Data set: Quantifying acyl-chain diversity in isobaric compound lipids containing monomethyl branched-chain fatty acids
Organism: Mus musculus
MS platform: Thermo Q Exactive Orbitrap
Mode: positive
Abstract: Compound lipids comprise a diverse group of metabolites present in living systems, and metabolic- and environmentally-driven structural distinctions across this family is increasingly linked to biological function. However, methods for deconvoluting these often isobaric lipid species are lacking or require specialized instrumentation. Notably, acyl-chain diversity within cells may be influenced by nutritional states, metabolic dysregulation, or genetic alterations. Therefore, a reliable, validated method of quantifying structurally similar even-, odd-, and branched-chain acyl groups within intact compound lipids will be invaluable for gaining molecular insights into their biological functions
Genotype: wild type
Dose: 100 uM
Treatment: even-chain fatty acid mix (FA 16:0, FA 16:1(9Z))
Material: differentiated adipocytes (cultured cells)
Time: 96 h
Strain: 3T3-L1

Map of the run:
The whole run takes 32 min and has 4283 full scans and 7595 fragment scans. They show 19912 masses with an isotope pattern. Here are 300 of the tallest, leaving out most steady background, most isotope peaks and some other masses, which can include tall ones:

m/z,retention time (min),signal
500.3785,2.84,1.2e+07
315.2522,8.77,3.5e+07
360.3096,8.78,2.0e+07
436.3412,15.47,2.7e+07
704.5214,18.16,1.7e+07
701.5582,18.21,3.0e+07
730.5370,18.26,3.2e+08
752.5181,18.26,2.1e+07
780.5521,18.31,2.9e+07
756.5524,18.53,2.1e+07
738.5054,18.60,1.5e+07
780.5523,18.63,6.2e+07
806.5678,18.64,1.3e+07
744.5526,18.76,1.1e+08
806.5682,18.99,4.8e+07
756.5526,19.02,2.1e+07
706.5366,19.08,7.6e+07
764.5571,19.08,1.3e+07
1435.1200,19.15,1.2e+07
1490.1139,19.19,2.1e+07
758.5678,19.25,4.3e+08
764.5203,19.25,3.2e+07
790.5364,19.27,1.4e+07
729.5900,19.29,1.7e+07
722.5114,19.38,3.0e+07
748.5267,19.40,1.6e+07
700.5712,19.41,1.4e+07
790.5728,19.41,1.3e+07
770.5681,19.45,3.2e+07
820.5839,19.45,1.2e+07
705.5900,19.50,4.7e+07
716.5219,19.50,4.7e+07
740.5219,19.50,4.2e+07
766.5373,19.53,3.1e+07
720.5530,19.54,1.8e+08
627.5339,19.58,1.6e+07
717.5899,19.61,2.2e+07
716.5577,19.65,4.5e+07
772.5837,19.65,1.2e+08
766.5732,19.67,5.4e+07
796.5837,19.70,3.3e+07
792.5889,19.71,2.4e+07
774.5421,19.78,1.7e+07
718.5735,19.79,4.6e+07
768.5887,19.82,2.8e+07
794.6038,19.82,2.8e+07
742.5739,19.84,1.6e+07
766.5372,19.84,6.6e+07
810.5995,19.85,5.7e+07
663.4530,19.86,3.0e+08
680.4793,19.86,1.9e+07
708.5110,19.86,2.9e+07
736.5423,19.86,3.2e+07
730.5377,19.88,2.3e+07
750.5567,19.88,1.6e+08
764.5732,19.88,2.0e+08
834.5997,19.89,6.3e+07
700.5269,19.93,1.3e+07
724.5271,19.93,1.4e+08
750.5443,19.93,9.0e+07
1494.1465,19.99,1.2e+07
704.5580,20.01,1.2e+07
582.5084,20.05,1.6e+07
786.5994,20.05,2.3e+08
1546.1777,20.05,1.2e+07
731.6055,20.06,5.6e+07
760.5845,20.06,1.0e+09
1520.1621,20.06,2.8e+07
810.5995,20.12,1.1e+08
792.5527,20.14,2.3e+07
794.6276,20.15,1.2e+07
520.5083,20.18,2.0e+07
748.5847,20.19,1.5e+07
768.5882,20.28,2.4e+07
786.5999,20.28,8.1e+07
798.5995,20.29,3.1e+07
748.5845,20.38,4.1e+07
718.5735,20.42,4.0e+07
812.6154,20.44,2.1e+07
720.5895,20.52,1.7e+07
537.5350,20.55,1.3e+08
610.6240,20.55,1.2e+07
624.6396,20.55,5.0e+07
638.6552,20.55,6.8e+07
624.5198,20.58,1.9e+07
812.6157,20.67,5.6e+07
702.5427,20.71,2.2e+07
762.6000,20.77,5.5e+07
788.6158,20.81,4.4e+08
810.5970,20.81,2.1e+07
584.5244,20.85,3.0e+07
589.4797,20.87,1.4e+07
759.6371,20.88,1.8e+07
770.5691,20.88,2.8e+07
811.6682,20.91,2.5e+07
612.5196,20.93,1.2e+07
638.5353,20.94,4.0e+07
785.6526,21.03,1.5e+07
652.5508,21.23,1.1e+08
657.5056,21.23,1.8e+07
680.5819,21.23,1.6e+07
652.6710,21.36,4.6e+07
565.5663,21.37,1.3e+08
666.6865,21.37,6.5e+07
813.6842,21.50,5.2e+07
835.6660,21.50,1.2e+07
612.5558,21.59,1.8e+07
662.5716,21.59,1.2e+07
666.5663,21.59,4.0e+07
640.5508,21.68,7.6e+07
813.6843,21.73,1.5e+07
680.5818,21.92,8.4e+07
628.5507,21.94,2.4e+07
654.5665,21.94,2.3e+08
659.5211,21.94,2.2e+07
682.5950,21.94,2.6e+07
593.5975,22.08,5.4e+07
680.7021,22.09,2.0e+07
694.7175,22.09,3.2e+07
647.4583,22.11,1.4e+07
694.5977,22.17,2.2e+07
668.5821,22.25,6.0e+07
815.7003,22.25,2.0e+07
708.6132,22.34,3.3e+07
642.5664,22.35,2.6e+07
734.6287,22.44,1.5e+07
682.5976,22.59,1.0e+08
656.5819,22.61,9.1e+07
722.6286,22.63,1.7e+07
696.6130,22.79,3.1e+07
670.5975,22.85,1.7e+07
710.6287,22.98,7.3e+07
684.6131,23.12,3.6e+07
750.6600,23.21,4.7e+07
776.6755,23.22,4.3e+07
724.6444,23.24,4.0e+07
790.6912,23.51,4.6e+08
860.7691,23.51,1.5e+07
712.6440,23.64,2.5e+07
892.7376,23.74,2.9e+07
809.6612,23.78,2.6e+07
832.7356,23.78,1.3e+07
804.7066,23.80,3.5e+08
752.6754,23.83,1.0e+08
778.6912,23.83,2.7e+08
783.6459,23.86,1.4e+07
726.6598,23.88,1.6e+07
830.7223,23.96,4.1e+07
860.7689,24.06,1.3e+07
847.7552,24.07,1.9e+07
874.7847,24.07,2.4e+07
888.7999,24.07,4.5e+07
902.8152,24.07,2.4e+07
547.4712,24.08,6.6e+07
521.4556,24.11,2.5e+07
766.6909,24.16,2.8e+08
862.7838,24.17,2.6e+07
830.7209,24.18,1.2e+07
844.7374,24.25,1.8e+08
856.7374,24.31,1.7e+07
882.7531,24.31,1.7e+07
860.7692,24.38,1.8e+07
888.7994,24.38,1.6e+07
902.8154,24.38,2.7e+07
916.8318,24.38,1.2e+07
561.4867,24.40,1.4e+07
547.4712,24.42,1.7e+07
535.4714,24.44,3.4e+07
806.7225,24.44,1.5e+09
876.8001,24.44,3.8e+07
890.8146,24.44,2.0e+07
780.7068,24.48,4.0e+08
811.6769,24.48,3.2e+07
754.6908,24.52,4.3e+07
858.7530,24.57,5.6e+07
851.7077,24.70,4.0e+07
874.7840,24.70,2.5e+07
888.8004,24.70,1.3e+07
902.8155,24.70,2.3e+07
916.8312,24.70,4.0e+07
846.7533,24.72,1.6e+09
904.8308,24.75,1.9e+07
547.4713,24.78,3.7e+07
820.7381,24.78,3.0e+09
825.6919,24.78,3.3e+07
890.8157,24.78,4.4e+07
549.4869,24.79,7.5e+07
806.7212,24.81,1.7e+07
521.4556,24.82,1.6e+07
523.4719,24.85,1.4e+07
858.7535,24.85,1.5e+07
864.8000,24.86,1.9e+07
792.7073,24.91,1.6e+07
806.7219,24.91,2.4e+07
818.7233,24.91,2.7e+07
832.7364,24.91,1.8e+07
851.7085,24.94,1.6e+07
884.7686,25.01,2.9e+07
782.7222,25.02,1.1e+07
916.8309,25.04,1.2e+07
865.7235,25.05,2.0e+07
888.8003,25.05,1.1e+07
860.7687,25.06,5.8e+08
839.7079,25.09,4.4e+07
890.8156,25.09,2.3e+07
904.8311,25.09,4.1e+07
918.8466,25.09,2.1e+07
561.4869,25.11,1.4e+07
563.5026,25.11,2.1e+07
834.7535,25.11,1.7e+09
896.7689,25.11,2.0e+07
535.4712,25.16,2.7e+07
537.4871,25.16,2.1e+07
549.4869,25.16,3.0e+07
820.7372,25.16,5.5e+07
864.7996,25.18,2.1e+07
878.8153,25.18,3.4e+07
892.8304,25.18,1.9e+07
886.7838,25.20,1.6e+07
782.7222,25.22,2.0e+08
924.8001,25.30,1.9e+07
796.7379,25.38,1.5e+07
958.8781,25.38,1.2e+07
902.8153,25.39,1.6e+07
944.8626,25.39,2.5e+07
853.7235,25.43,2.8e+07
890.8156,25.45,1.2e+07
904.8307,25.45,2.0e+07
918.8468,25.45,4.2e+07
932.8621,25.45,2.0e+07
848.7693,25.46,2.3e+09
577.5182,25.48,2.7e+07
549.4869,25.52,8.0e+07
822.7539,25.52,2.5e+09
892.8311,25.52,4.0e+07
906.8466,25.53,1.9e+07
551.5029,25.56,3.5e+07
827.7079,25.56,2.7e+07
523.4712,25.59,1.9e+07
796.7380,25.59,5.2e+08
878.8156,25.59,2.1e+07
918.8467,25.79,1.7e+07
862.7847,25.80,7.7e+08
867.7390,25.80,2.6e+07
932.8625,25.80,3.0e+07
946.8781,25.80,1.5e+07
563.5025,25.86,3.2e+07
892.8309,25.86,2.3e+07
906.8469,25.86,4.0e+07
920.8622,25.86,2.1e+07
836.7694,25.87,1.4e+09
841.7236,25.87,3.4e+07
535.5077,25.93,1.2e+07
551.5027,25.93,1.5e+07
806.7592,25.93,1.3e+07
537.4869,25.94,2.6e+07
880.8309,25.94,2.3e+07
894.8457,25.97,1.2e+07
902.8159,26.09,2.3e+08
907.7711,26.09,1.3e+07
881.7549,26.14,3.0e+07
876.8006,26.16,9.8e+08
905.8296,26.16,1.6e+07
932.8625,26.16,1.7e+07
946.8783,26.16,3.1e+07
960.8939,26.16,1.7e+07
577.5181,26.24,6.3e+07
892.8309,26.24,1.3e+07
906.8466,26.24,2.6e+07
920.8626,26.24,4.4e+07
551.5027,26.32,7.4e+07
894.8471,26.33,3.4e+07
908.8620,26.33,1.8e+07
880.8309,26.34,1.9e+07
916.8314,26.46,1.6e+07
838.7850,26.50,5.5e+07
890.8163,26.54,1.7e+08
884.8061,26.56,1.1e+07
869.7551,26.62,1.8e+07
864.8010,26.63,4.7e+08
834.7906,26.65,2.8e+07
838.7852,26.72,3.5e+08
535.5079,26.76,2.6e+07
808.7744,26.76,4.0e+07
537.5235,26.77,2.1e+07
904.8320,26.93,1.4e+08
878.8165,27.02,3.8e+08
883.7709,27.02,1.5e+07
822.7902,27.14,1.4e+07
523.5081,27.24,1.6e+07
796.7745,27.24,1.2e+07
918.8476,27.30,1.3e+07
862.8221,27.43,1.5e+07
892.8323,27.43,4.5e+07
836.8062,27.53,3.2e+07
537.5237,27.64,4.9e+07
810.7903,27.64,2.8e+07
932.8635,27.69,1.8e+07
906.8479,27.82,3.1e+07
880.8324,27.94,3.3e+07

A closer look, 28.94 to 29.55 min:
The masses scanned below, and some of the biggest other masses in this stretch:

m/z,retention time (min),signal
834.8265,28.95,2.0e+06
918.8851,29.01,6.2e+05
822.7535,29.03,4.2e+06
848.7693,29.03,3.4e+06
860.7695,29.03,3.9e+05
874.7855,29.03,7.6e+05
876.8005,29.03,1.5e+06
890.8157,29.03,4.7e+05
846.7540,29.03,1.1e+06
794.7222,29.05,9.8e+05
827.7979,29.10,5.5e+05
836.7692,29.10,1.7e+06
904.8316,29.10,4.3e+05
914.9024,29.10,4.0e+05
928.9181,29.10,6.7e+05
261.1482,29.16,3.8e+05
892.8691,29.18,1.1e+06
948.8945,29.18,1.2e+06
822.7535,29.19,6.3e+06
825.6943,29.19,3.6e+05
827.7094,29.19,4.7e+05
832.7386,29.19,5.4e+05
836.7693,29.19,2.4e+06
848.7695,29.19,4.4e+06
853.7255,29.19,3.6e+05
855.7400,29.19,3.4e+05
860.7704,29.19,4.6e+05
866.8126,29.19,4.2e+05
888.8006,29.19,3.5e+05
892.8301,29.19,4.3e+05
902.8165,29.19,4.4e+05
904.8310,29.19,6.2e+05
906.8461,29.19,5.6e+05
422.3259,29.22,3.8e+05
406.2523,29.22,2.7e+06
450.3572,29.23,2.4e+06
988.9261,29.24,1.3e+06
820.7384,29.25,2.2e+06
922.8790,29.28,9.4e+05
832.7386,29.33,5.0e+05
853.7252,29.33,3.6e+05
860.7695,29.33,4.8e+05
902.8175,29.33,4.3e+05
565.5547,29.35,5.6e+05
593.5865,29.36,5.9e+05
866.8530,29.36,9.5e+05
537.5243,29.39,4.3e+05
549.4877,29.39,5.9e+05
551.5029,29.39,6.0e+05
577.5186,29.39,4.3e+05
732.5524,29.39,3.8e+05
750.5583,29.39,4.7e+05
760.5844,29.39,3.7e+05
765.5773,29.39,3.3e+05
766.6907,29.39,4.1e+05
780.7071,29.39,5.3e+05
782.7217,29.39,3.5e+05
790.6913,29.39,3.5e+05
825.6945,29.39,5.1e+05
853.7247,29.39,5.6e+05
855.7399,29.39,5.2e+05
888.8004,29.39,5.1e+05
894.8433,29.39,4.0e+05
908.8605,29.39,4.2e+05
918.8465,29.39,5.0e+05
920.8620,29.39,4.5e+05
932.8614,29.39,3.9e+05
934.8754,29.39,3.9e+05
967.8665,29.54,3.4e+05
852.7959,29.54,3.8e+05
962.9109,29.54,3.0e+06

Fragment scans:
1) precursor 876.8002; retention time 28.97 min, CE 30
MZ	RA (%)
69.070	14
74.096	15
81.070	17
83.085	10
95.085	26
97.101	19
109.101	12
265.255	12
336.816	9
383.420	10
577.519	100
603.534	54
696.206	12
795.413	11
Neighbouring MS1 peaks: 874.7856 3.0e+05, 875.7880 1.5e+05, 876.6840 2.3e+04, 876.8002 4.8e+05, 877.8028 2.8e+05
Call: The ion is C55H106NO6+. Likely class: Glycerolipids.
Fragment ions:
69.070 C5H9+
81.070 C6H9+
83.085 C6H11+
95.085 C7H11+
97.101 C7H13+
109.101 C8H13+
577.519 C37H69O4+
603.534 C39H71O4+

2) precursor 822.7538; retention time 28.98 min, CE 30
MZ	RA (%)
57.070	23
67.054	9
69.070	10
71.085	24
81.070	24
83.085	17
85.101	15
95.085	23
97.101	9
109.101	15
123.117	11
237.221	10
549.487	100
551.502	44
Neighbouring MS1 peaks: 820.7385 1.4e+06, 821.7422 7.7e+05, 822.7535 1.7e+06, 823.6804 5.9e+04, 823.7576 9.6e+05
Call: [M+NH4]+ of TG 48:1, C51H96O6 (rule-based lipid annotation). Only the total of carbons and double bonds is known.
Fragment ions:
57.070 C4H9+
67.054 C5H7+
69.070 C5H9+
71.085 C5H11+
81.070 C6H9+
83.085 C6H11+
85.101 C6H13+
95.085 C7H11+
97.101 C7H13+
109.101 C8H13+
123.117 C9H15+
237.221 C16H29O+
549.487 C35H65O4+
551.502 C35H67O4+

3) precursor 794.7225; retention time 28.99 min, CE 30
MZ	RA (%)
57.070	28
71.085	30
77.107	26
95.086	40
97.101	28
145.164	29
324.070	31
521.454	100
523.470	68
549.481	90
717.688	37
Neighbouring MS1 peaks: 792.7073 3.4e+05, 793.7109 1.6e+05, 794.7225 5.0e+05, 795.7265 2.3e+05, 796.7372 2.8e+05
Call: C49H96NO6+; most likely C49H92O6 as [M+NH4]+. No structure assigned. Likely class: Glycerolipids.
Fragment ions:
57.070 C4H9+
71.085 C5H11+
95.086 C7H11+
97.101 C7H13+
521.454 C33H61O4+
523.470 C33H63O4+

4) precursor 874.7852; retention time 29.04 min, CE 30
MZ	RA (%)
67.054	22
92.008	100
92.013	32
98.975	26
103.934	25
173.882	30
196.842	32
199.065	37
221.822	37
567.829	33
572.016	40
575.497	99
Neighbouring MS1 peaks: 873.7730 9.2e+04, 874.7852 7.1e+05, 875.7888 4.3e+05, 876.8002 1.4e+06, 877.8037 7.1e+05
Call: Tentative composition C55H104NO6+. Much of the strong signal is not assigned to this ion.

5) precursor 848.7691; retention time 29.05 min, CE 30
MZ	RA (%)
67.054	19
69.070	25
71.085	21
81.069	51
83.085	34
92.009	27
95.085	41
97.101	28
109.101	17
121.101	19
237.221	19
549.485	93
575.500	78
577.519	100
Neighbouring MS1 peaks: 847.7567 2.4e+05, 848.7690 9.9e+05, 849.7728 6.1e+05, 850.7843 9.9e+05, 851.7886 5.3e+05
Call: The ion is C53H102NO6+. Likely class: Glycerolipids.
Fragment ions:
67.054 C5H7+
69.070 C5H9+
71.085 C5H11+
81.069 C6H9+
83.085 C6H11+
95.085 C7H11+
97.101 C7H13+
109.101 C8H13+
121.101 C9H13+
237.221 C16H29O+
549.485 C35H65O4+
575.500 C37H67O4+
577.519 C37H69O4+

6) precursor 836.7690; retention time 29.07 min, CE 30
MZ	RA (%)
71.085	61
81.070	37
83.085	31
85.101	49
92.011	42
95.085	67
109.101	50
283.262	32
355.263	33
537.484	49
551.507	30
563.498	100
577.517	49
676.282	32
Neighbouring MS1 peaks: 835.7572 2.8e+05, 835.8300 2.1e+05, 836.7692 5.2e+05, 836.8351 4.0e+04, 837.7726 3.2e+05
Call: [M+NH4]+ of TG 49:1, C52H98O6 (rule-based lipid annotation). Only the total of carbons and double bonds is known.
Fragment ions:
71.085 C5H11+
81.070 C6H9+
83.085 C6H11+
85.101 C6H13+
95.085 C7H11+
109.101 C8H13+
283.262 C18H35O2+
355.263 C24H35O2+
537.484 C34H65O4+
577.517 C37H69O4+

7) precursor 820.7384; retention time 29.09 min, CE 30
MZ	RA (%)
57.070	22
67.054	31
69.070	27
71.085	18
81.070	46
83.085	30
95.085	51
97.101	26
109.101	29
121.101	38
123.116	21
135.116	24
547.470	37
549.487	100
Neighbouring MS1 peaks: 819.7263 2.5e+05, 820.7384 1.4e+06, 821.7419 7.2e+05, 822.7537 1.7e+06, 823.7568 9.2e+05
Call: [M+NH4]+ of TG 48:2, C51H94O6 (rule-based lipid annotation).
Fragment ions:
57.070 C4H9+
67.054 C5H7+
69.070 C5H9+
71.085 C5H11+
81.070 C6H9+
83.085 C6H11+
95.085 C7H11+
97.101 C7H13+
109.101 C8H13+
121.101 C9H13+
123.116 C9H15+
135.116 C10H15+
547.470 C35H63O4+
549.487 C35H65O4+

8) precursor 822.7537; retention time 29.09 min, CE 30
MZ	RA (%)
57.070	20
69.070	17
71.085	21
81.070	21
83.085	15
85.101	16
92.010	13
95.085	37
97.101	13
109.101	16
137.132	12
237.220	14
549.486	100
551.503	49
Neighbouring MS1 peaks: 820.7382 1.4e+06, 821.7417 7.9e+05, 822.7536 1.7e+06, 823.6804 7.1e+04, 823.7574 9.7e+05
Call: [M+NH4]+ of TG 48:1, C51H96O6 (rule-based lipid annotation).
Fragment ions:
57.070 C4H9+
69.070 C5H9+
71.085 C5H11+
81.070 C6H9+
83.085 C6H11+
85.101 C6H13+
95.085 C7H11+
97.101 C7H13+
109.101 C8H13+
137.132 C10H17+
237.220 C16H29O+
549.486 C35H65O4+
551.503 C35H67O4+

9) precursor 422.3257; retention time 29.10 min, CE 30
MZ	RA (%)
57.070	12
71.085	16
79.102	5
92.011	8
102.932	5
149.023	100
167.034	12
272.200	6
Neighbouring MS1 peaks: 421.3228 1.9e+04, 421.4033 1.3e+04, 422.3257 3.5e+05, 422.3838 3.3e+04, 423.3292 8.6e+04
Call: C25H44NO4+; most likely C25H40O4 as [M+NH4]+. No structure assigned. Likely class: Benzene and substituted derivatives.
Fragment ions:
57.070 C4H9+
71.085 C5H11+
149.023 C8H5O3+
167.034 C8H7O4+

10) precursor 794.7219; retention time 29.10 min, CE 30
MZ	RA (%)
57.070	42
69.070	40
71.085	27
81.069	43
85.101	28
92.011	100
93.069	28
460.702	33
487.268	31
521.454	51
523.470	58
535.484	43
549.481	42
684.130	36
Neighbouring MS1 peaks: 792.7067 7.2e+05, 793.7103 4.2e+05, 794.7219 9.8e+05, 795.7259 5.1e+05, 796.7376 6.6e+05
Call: Tentative composition C49H96NO6+.
Fragment ions:
57.070 C4H9+
69.070 C5H9+
71.085 C5H11+
81.069 C6H9+
85.101 C6H13+
93.069 C7H9+
521.454 C33H61O4+
523.470 C33H63O4+

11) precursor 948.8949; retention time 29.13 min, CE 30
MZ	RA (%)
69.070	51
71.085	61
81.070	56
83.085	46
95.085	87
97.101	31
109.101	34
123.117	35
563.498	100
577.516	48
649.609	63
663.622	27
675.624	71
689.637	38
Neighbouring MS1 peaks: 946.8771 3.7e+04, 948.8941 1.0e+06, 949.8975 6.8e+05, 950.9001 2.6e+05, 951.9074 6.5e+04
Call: [M+NH4]+ of TG 57:1, C60H114O6 (rule-based lipid annotation). Only the total of carbons and double bonds is known.
Fragment ions:
69.070 C5H9+
71.085 C5H11+
81.070 C6H9+
83.085 C6H11+
95.085 C7H11+
97.101 C7H13+
109.101 C8H13+
123.117 C9H15+
577.516 C37H69O4+
649.609 C42H81O4+

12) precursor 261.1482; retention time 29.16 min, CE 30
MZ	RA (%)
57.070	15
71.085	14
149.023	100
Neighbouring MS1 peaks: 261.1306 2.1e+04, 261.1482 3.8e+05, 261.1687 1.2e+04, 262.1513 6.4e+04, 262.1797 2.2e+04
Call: The ion is C16H21O3+. Likely class: Benzene and substituted derivatives.
Fragment ions:
57.070 C4H9+
71.085 C5H11+
149.023 C8H5O3+

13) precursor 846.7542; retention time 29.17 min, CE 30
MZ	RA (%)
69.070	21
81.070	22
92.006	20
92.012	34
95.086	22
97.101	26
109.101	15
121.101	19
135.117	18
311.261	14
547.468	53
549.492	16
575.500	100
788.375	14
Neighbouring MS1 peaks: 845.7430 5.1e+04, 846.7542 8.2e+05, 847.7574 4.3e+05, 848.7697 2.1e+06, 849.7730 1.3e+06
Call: The ion is C53H100NO6+. Likely class: Glycerolipids.
Fragment ions:
69.070 C5H9+
81.070 C6H9+
95.086 C7H11+
97.101 C7H13+
109.101 C8H13+
121.101 C9H13+
135.117 C10H15+
311.261 C22H33N+•
575.500 C37H67O4+

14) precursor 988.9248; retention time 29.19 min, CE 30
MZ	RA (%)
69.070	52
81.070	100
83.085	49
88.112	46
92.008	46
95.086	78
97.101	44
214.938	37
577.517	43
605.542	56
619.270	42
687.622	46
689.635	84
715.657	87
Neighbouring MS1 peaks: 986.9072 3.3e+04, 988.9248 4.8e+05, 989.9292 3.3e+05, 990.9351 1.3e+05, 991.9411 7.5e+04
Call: The ion is C63H122NO6+. Likely class: Glycerolipids.
Fragment ions:
69.070 C5H9+
81.070 C6H9+
83.085 C6H11+
95.086 C7H11+
97.101 C7H13+
577.517 C37H69O4+
715.657 C47H87O4+

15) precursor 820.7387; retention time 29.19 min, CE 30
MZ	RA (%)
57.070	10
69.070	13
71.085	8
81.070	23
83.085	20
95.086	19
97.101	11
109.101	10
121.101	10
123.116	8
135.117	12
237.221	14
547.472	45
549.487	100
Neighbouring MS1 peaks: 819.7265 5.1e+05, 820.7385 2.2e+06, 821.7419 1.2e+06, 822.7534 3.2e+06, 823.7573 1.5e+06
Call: [M+NH4]+ of TG 48:2, C51H94O6 (rule-based lipid annotation). Sum composition; the individual chains are not resolved.
Fragment ions:
57.070 C4H9+
69.070 C5H9+
71.085 C5H11+
81.070 C6H9+
83.085 C6H11+
95.086 C7H11+
97.101 C7H13+
109.101 C8H13+
121.101 C9H13+
123.116 C9H15+
135.117 C10H15+
237.221 C16H29O+
547.472 C35H63O4+
549.487 C35H65O4+

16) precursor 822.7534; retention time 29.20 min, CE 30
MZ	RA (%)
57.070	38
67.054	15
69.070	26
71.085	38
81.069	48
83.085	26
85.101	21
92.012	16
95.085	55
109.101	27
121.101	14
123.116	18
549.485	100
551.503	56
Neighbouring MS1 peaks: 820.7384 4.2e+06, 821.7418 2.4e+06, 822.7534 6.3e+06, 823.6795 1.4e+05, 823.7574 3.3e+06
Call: Level 3: TG 48:1 | C51H96O6 | [M+NH4]+. Only the total of carbons and double bonds is known.
Fragment ions:
57.070 C4H9+
67.054 C5H7+
69.070 C5H9+
71.085 C5H11+
81.069 C6H9+
83.085 C6H11+
85.101 C6H13+
95.085 C7H11+
109.101 C8H13+
121.101 C9H13+
123.116 C9H15+
549.485 C35H65O4+
551.503 C35H67O4+

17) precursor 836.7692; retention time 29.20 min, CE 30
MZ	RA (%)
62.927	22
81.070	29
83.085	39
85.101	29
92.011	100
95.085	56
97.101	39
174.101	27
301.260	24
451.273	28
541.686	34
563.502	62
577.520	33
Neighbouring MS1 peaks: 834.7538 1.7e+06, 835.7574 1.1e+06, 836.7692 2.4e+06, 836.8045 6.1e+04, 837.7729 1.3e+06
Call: The ion is C52H102NO6+. Likely class: Glycerolipids.
Fragment ions:
81.070 C6H9+
83.085 C6H11+
85.101 C6H13+
95.085 C7H11+
97.101 C7H13+
563.502 C36H67O4+

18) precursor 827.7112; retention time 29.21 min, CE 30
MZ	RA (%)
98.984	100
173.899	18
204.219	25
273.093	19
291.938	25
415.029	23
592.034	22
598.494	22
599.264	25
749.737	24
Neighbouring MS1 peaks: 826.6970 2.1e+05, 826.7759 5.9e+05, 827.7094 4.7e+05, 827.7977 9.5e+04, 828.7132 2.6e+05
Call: The ion is C51H96NaO6+. This ion alone may not settle the call. Much of the strong signal is not assigned to this ion.

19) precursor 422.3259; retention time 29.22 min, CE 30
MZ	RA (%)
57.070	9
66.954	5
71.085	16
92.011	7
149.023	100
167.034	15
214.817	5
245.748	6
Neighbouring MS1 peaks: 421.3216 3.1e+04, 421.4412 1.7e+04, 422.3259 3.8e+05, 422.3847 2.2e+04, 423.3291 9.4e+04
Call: C25H44NO4+; most likely C25H40O4 as [M+NH4]+. No structure assigned. Likely class: Benzene and substituted derivatives.
Fragment ions:
57.070 C4H9+
71.085 C5H11+
149.023 C8H5O3+
167.034 C8H7O4+

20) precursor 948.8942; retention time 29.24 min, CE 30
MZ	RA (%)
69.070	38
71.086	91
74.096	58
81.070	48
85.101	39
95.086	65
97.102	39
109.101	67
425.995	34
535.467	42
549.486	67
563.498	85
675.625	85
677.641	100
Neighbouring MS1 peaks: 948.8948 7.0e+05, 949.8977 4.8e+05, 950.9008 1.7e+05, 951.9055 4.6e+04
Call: The ion is C60H118NO6+. Likely class: Glycerolipids.
Fragment ions:
69.070 C5H9+
71.086 C5H11+
81.070 C6H9+
85.101 C6H13+
95.086 C7H11+
97.102 C7H13+
109.101 C8H13+
549.486 C35H65O4+
675.625 C44H83O4+
677.641 C44H85O4+

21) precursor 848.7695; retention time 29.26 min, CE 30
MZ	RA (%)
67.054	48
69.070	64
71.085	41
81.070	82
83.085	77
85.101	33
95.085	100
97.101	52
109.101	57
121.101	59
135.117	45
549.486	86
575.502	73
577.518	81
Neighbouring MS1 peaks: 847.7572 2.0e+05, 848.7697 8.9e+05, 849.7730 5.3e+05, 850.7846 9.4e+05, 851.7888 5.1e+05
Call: Lipid: TG 50:2 (C53H98O6, [M+NH4]+). Sum composition; the individual chains are not resolved.
Fragment ions:
67.054 C5H7+
69.070 C5H9+
71.085 C5H11+
81.070 C6H9+
83.085 C6H11+
85.101 C6H13+
95.085 C7H11+
97.101 C7H13+
109.101 C8H13+
121.101 C9H13+
135.117 C10H15+
549.486 C35H65O4+
575.502 C37H67O4+
577.518 C37H69O4+

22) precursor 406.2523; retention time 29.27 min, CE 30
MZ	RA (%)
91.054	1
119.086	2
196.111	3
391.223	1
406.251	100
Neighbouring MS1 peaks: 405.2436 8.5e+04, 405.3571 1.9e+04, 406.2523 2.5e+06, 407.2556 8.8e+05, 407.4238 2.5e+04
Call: [M+H]+ of C30H31N, probably diAMS, CC(C)(c1ccccc1)c1ccc(Nc2ccc(C(C)(C)c3ccccc3)cc2)cc1. Likely class: Benzene and substituted derivatives.
Candidates for C30H31N [M+H]+, with the chance of each:
diAMS, CC(C)(c1ccccc1)c1ccc(Nc2ccc(C(C)(C)c3ccccc3)cc2)cc1 0.85
other 0.15
Fragment ions:
91.054 C7H7+
119.086 C9H11+ (piece *C(C)(C)c1ccccc1)
196.111 C14H14N+
406.251 precursor

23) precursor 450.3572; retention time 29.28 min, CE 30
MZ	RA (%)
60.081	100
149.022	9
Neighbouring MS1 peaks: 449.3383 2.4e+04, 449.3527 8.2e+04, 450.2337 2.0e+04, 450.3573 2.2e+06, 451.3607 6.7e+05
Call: The ion is C27H48NO4+. A better scan would help confirm this.
Fragment ions:
60.081 C3H10N+
149.022 C8H5O3+

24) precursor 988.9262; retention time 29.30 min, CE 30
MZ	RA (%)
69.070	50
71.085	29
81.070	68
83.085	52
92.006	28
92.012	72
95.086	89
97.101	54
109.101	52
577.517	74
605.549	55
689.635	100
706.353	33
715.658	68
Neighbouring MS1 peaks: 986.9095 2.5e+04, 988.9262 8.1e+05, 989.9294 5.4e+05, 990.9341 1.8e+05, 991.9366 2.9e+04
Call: The ion is C63H122NO6+. Likely class: Glycerolipids.
Fragment ions:
69.070 C5H9+
71.085 C5H11+
81.070 C6H9+
83.085 C6H11+
95.086 C7H11+
97.101 C7H13+
109.101 C8H13+
577.517 C37H69O4+
605.549 C39H73O4+
715.658 C47H87O4+

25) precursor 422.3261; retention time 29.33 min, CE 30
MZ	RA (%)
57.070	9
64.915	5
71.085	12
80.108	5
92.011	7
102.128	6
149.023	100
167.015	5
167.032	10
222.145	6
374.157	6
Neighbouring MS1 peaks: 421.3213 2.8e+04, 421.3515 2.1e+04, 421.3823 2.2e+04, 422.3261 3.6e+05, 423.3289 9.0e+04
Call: C25H44NO4+; most likely C25H40O4 as [M+NH4]+. No structure assigned. Likely class: Benzene and substituted derivatives.
Fragment ions:
57.070 C4H9+
71.085 C5H11+
149.023 C8H5O3+

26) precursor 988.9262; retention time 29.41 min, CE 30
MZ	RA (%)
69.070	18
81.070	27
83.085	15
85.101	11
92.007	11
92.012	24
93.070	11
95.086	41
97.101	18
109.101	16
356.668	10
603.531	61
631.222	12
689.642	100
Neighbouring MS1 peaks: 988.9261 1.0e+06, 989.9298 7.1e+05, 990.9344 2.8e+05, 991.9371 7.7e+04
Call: triacylglycerol; TG 60:2; C63H118O6; [M+NH4]+.
Fragment ions:
69.070 C5H9+
81.070 C6H9+
83.085 C6H11+
85.101 C6H13+
93.070 C7H9+
95.086 C7H11+
97.101 C7H13+
109.101 C8H13+
689.642 C45H85O4+

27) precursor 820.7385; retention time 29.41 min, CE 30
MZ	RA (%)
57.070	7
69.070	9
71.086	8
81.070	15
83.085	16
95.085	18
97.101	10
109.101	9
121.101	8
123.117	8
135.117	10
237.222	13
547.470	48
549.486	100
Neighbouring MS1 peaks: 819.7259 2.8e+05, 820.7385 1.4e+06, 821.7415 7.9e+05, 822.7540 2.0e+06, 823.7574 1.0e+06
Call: [M+NH4]+ of TG 48:2, C51H94O6 (rule-based lipid annotation). Only the total of carbons and double bonds is known.
Fragment ions:
57.070 C4H9+
69.070 C5H9+
71.086 C5H11+
81.070 C6H9+
83.085 C6H11+
95.085 C7H11+
97.101 C7H13+
109.101 C8H13+
121.101 C9H13+
123.117 C9H15+
135.117 C10H15+
547.470 C35H63O4+
549.486 C35H65O4+

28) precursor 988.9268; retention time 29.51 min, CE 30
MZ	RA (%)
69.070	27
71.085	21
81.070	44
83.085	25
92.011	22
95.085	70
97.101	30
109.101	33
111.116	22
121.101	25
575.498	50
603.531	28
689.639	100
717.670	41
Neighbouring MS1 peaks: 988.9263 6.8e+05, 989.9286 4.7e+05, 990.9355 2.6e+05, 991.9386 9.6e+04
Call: Lipid: TG 60:2 (C63H118O6, [M+NH4]+). Sum composition; the individual chains are not resolved.
Fragment ions:
69.070 C5H9+
71.085 C5H11+
81.070 C6H9+
83.085 C6H11+
95.085 C7H11+
97.101 C7H13+
109.101 C8H13+
111.116 C8H15+
121.101 C9H13+

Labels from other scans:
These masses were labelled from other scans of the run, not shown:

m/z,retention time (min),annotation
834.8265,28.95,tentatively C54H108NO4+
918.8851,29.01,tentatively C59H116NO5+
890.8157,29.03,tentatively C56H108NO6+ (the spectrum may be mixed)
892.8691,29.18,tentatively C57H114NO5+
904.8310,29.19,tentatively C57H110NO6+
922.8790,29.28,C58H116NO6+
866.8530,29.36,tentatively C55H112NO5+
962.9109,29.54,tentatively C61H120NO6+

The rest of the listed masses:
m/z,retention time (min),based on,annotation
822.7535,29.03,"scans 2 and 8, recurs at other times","TG 48:1, C51H96O6 [M+NH4]+ (perhaps background, or a peak's tail)"
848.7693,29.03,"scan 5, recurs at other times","C53H102NO6+ (perhaps background, or a peak's tail)"
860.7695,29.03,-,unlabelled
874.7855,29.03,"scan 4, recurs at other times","tentatively C55H104NO6+ (the spectrum may be mixed) (perhaps background, or a peak's tail)"
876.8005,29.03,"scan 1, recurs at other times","C55H106NO6+ (perhaps background, or a peak's tail)"
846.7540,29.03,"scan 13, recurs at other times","C53H100NO6+ (perhaps background, or a peak's tail)"
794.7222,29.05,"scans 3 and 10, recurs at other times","probably C49H92O6 [M+NH4]+ (perhaps background, or a peak's tail)"
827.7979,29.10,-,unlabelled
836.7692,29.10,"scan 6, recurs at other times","TG 49:1, C52H98O6 [M+NH4]+ (perhaps background, or a peak's tail)"
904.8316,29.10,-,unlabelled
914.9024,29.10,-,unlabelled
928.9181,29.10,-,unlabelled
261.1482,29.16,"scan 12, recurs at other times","C16H21O3+ (perhaps background, or a peak's tail)"
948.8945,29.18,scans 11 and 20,"TG 57:1, C60H114O6 [M+NH4]+"
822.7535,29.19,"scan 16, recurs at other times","TG 48:1, C51H96O6 [M+NH4]+ (perhaps background, or a peak's tail)"
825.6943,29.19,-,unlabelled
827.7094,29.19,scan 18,probably C51H96NaO6+ (the spectrum may be mixed)
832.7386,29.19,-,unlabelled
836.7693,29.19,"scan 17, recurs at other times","C52H102NO6+ (perhaps background, or a peak's tail)"
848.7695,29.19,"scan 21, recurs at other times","TG 50:2, C53H98O6 [M+NH4]+ (perhaps background, or a peak's tail)"
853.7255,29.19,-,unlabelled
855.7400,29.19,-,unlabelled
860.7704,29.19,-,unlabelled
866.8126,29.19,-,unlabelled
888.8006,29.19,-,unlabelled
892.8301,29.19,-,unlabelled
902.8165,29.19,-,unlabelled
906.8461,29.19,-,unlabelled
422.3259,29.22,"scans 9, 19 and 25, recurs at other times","probably C25H40O4 [M+NH4]+ (perhaps background, or a peak's tail)"
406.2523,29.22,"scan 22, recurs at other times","likely diAMS, C30H31N [M+H]+, usually a lab contaminant (perhaps background, or a peak's tail)"
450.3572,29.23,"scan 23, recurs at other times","probably C27H48NO4+ (perhaps background, or a peak's tail)"
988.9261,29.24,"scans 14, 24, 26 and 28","TG 60:2, C63H118O6 [M+NH4]+"
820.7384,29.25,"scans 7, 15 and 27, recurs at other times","TG 48:2, C51H94O6 [M+NH4]+ (perhaps background, or a peak's tail)"
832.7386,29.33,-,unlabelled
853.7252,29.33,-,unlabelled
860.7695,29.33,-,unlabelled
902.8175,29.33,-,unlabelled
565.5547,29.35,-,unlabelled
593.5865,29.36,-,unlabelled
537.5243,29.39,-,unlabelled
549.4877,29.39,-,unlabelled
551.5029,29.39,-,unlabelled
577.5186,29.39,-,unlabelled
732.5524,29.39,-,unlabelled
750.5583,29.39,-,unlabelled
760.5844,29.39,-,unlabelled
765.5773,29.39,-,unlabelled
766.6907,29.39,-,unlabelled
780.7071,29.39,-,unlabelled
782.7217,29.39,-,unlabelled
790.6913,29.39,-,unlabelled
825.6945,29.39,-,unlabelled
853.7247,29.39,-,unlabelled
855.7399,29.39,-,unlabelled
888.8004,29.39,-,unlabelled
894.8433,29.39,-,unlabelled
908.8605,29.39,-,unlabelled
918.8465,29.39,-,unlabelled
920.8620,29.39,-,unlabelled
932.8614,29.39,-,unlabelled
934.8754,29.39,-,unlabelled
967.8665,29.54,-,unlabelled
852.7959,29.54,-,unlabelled